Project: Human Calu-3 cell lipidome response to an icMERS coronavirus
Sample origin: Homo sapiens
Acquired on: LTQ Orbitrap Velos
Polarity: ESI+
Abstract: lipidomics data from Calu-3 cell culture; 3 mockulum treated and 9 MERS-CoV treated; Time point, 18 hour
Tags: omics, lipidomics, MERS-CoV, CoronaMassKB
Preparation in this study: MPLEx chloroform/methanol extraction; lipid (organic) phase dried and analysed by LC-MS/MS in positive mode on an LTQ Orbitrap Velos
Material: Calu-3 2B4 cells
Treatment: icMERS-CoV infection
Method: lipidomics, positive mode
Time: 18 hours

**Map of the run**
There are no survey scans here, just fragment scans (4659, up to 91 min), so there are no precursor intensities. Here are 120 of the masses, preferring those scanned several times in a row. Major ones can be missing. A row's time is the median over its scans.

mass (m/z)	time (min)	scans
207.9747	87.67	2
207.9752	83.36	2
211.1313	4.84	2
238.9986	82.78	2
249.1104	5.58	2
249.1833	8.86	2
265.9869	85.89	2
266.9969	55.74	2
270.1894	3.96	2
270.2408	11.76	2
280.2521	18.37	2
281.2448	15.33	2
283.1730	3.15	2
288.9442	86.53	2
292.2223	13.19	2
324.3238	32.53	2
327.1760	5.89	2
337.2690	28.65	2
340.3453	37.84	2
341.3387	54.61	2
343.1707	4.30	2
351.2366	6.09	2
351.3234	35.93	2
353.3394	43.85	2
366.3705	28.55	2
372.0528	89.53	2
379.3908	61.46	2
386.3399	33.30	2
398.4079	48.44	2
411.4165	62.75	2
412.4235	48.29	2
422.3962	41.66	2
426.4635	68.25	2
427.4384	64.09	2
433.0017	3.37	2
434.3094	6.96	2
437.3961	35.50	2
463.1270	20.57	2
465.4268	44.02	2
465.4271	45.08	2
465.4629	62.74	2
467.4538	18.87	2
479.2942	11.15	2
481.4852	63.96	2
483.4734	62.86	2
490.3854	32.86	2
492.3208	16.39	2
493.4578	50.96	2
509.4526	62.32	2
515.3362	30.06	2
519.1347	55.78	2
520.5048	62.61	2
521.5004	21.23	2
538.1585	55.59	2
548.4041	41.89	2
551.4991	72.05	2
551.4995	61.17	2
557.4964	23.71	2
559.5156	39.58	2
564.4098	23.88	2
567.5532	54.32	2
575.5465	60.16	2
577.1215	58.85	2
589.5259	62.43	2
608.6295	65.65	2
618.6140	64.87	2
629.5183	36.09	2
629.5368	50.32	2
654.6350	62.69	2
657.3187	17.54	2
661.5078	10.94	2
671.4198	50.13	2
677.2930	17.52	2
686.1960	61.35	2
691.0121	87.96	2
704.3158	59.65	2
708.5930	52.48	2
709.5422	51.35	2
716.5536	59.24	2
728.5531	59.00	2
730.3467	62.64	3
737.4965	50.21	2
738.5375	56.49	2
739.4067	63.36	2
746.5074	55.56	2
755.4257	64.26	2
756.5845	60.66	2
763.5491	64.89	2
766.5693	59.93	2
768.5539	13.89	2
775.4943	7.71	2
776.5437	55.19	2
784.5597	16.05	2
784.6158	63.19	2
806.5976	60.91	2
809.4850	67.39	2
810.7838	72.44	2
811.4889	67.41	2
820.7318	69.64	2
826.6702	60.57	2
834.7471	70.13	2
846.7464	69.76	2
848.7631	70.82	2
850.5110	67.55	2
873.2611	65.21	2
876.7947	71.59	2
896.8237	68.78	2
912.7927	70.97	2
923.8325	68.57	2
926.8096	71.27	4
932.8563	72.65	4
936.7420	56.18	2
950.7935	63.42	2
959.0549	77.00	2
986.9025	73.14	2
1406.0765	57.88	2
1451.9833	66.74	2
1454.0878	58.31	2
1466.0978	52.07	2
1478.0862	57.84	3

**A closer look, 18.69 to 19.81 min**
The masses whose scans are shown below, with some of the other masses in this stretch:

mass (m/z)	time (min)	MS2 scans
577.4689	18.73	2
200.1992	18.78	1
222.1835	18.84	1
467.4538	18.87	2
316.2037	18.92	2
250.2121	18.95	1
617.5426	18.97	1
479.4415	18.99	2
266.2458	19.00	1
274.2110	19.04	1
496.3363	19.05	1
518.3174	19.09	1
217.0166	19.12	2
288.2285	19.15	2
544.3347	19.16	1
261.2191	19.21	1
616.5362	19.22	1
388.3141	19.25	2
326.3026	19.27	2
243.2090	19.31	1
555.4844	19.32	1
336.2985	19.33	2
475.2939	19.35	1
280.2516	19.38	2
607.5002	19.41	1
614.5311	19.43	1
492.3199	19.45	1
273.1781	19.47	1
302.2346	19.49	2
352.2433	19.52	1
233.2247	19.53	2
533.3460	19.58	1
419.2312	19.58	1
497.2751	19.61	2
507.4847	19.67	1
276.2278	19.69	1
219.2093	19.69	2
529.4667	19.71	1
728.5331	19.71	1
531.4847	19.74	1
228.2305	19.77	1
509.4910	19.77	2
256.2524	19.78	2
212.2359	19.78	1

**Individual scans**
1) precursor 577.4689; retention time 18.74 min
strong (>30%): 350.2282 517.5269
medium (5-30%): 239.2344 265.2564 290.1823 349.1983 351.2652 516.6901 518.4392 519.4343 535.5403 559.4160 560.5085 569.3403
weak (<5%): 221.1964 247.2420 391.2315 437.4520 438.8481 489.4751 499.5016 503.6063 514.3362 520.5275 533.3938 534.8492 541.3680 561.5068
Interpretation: Best ion formula, uncertain: C36H62N2NaO2+. Another ion of the same compound would help confirm this. Some main peaks are unassigned, so the spectrum may be mixed.

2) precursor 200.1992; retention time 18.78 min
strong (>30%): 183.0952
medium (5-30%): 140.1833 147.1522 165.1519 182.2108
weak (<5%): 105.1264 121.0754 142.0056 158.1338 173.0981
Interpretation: Best ion formula, uncertain: C12H26NO+. Some main peaks are unassigned, so the spectrum may be mixed.

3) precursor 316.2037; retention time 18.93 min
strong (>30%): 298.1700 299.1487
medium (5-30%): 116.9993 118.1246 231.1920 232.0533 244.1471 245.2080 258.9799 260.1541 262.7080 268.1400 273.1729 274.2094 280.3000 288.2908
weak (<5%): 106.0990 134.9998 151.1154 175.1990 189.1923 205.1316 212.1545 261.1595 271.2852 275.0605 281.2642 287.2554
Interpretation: Best ion formula, uncertain: C23H26N+.
Peak formulas, by exact mass: 298.1700 C23H22+•
Ranked candidates for C23H25N [M+H]+: fendiline, CC(NCCC(c1ccccc1)c1ccccc1)c1ccccc1 10% | something else 90%

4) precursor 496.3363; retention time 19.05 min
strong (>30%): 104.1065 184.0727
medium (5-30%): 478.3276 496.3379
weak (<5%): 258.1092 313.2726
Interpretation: lysophosphatidylcholine; LPC 16:0; C24H50NO7P; [M+H]+. Branching and the place of the chain on the backbone are not determined.
Peak formulas, by exact mass: 104.1065 C5H14NO+ | 184.0727 C5H15NO4P+ | 478.3276 C24H49NO6P+ | 496.3379 C24H51NO7P+ precursor

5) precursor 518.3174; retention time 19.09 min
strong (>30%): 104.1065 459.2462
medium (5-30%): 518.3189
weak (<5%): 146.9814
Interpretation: Comes out with scan 4, and the two masses fit one molecule, C24H50NO7P, as [M+H]+ there and [M+Na]+ here. Probably LPC 16:0, C24H50NO7P, as [M+Na]+.
Peak formulas, by exact mass: 104.1065 C5H14NO+ | 459.2462 C21H41NaO7P+ | 518.3189 C24H50NNaO7P+ precursor

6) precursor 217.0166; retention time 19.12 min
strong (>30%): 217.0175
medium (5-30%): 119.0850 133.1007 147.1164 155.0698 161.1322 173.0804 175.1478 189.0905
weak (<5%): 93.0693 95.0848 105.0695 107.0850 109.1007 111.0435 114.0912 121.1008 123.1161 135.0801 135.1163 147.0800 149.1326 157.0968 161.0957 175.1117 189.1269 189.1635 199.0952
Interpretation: Low-mass fragments fit 111.0435 C6H7O2+, 93.0693 C7H9+. No formula scored well. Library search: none.

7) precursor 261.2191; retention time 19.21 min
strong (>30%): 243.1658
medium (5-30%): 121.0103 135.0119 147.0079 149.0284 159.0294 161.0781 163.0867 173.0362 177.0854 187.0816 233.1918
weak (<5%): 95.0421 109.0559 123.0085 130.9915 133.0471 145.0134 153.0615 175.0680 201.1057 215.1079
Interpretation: Best ion formula, uncertain: C18H29O+. This scan alone may not settle the call. Some main peaks are unassigned, so the spectrum may be mixed.

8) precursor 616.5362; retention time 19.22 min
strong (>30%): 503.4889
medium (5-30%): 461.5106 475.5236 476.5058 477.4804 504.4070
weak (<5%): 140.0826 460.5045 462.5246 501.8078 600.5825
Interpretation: Likely inorganic or metal-containing ion. This scan alone may not settle the call.

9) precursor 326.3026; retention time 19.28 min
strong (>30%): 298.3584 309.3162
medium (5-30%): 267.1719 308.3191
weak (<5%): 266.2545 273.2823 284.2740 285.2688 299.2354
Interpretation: Ion formula C20H40NO2+; adduct and structure open. Some main peaks are unassigned, so the spectrum may be mixed.

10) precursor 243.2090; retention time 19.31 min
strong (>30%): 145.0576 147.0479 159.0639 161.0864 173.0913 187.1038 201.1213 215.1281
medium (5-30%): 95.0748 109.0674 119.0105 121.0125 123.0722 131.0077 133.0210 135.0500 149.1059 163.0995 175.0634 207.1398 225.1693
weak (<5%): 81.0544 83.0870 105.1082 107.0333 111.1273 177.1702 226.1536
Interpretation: Ion formula C18H27+; adduct and structure open. This scan alone may not settle the call. Some main peaks are unassigned, so the spectrum may be mixed.

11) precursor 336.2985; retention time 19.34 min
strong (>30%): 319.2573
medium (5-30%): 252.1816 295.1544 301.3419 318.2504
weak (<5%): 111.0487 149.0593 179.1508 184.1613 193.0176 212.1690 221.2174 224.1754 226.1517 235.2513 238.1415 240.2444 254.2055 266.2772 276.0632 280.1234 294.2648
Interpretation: Best ion formula, uncertain: C20H38N3O+. This scan alone may not settle the call. Some main peaks are unassigned, so the spectrum may be mixed.

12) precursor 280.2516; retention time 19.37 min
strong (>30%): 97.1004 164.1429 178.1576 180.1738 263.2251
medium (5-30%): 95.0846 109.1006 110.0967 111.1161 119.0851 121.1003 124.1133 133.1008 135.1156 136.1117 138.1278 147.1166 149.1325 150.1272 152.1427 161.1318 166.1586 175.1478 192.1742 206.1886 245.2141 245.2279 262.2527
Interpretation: No formula scored well. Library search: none.

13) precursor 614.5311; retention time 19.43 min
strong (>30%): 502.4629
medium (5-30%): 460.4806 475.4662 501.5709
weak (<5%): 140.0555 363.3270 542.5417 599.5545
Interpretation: Likely inorganic or metal-containing ion. This scan alone may not settle the call.

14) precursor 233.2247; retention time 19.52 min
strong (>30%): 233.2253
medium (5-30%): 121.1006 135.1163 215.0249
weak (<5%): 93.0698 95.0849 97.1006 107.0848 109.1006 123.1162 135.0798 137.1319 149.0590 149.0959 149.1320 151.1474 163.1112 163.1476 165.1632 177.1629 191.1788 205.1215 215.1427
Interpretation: Ion formula C17H29+; adduct and structure open.
Peak formulas, by exact mass: 93.0698 C7H9+ | 95.0849 C7H11+ | 107.0848 C8H11+ | 109.1006 C8H13+ | 121.1006 C9H13+ | 123.1162 C9H15+ | 135.1163 C10H15+ | 137.1319 C10H17+ | 149.1320 C11H17+ | 151.1474 C11H19+ | 163.1476 C12H19+ | 165.1632 C12H21+ | 177.1629 C13H21+ | 191.1788 C14H23+ | 233.2253 C17H29+ precursor
Ranked candidates for C17H30O [M+H-H2O]+: heptadeca-7,9,12-trien-6-ol, CCCCC=CCC=CC=CC(O)CCCCC 15% | C=CCCCCCC(O)C=CC=CCCCCC (in silico) 3% | something else 82%

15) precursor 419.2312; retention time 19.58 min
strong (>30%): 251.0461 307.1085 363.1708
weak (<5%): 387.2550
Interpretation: [M+H]+ of C24H35O4P; a weak lead is CC(C)(C)c1ccc(OP(=O)(O)Oc2ccccc2C(C)(C)C)c(C(C)(C)C)c1 or something close to it.
Peak formulas, by exact mass: 251.0461 C12H12O4P+ | 307.1085 C16H20O4P+ | 363.1708 C20H28O4P+
Ranked candidates for C24H35O4P [M+H]+: CC(C)(C)c1ccc(OP(=O)(O)Oc2ccccc2C(C)(C)C)c(C(C)(C)C)c1 13% | CC(C)(C)c1ccc(OP(=O)(O)Oc2ccc(C(C)(C)C)cc2C(C)(C)C)cc1 (in silico) 5% | something else 82%

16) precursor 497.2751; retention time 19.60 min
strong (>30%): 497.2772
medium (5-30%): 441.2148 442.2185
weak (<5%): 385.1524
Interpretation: [M+Na]+ of C28H43O4P; best candidate, uncertain: bis(2,4-ditert-butylphenyl) hydrogen phosphate, CC(C)(C)c1ccc(OP(=O)(O)Oc2ccc(C(C)(C)C)cc2C(C)(C)C)c(C(C)(C)C)c1. Another ion of the same compound would help confirm this.
Peak formulas, by exact mass: 441.2148 C24H35NaO4P+ | 497.2772 C28H43NaO4P+ precursor

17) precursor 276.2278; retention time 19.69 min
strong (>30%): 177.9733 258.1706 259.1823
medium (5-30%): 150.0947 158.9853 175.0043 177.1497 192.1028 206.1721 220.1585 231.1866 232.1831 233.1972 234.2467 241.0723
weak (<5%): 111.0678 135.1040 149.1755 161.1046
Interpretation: Ion formula C16H31NNaO+; adduct and structure open. Another ion of the same compound would help confirm this. Some main peaks are unassigned, so the spectrum may be mixed.

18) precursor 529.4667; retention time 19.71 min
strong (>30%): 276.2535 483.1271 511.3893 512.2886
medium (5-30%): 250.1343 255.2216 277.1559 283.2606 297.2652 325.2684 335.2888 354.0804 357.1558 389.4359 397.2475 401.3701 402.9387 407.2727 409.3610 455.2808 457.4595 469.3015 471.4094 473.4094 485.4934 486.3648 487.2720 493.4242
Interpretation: Best ion formula, uncertain: C32H62N2NaO2+. Another ion of the same compound would help confirm this.

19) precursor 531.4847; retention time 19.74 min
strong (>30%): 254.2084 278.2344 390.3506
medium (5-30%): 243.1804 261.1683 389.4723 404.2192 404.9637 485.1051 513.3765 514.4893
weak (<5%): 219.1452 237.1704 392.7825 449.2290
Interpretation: Best ion formula, uncertain: C34H63N2O2+. This scan alone may not settle the call.

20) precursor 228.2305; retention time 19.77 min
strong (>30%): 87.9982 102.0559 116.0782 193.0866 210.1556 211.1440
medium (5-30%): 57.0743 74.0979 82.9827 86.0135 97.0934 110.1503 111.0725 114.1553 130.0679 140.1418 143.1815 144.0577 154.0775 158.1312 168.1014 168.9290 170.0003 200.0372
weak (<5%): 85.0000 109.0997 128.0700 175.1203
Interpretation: Best ion formula, uncertain: C14H30NO+. Some main peaks are unassigned, so the spectrum may be mixed.

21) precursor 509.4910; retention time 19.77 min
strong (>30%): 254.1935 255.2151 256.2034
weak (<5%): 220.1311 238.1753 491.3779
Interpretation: Best ion formula, uncertain: C32H63N2O2+. The selected precursor is its M+2 isotope peak.

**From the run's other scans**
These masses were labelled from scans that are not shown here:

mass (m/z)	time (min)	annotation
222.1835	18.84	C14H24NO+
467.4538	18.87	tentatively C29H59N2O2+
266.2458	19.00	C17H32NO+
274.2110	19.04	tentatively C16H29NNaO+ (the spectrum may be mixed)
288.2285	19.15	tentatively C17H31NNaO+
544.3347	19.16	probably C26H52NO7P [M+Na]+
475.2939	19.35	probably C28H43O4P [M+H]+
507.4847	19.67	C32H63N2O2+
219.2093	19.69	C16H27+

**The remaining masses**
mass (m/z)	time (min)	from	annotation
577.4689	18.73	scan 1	tentatively C36H62N2NaO2+ (the spectrum may be mixed)
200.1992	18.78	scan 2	tentatively C12H26NO+ (the spectrum may be mixed)
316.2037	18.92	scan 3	tentatively C23H26N+
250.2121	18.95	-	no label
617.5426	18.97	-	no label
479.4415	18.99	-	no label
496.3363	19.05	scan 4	LPC 16:0, C24H50NO7P [M+H]+
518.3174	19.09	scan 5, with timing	probably [M+Na]+ of the molecule that gives 496.3363 (LPC 16:0)
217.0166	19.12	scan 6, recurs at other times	no label (perhaps background, or a peak's tail)
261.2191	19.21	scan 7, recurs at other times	tentatively C18H29O+ (the spectrum may be mixed) (perhaps background, or a peak's tail)
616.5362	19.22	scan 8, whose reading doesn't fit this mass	no label
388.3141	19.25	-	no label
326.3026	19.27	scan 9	probably C20H40NO2+ (the spectrum may be mixed)
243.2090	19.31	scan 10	probably C18H27+ (the spectrum may be mixed)
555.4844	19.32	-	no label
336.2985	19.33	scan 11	tentatively C20H38N3O+ (the spectrum may be mixed)
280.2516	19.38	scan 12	no label
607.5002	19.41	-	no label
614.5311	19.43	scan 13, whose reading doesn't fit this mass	no label
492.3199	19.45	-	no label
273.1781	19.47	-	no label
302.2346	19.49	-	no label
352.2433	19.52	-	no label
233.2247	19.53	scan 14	C17H29+
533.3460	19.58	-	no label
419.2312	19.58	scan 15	tentatively CC(C)(C)c1ccc(OP(=O)(O)Oc2ccccc2C(C)(C)C)c(C(C)(C)C)c1 or an isomer, C24H35O4P [M+H]+, usually a lab contaminant
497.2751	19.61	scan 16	tentatively bis(2,4-ditert-butylphenyl) hydrogen phosphate, C28H43O4P [M+Na]+, usually a lab contaminant
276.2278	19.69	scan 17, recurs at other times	probably C16H31NNaO+ (the spectrum may be mixed) (perhaps background, or a peak's tail)
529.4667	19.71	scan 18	tentatively C32H62N2NaO2+
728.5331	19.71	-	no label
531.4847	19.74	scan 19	tentatively C34H63N2O2+
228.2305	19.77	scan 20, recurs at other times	tentatively C14H30NO+ (the spectrum may be mixed) (perhaps background, or a peak's tail)
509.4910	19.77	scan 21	perhaps an isotope peak of C32H63N2O2+
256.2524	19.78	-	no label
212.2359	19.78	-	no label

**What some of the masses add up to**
- At 19.05 min, 2 masses probably come from one molecule, LPC 16:0 (C24H50NO7P): 496.3363 [M+H]+ and 518.3174 [M+Na]+.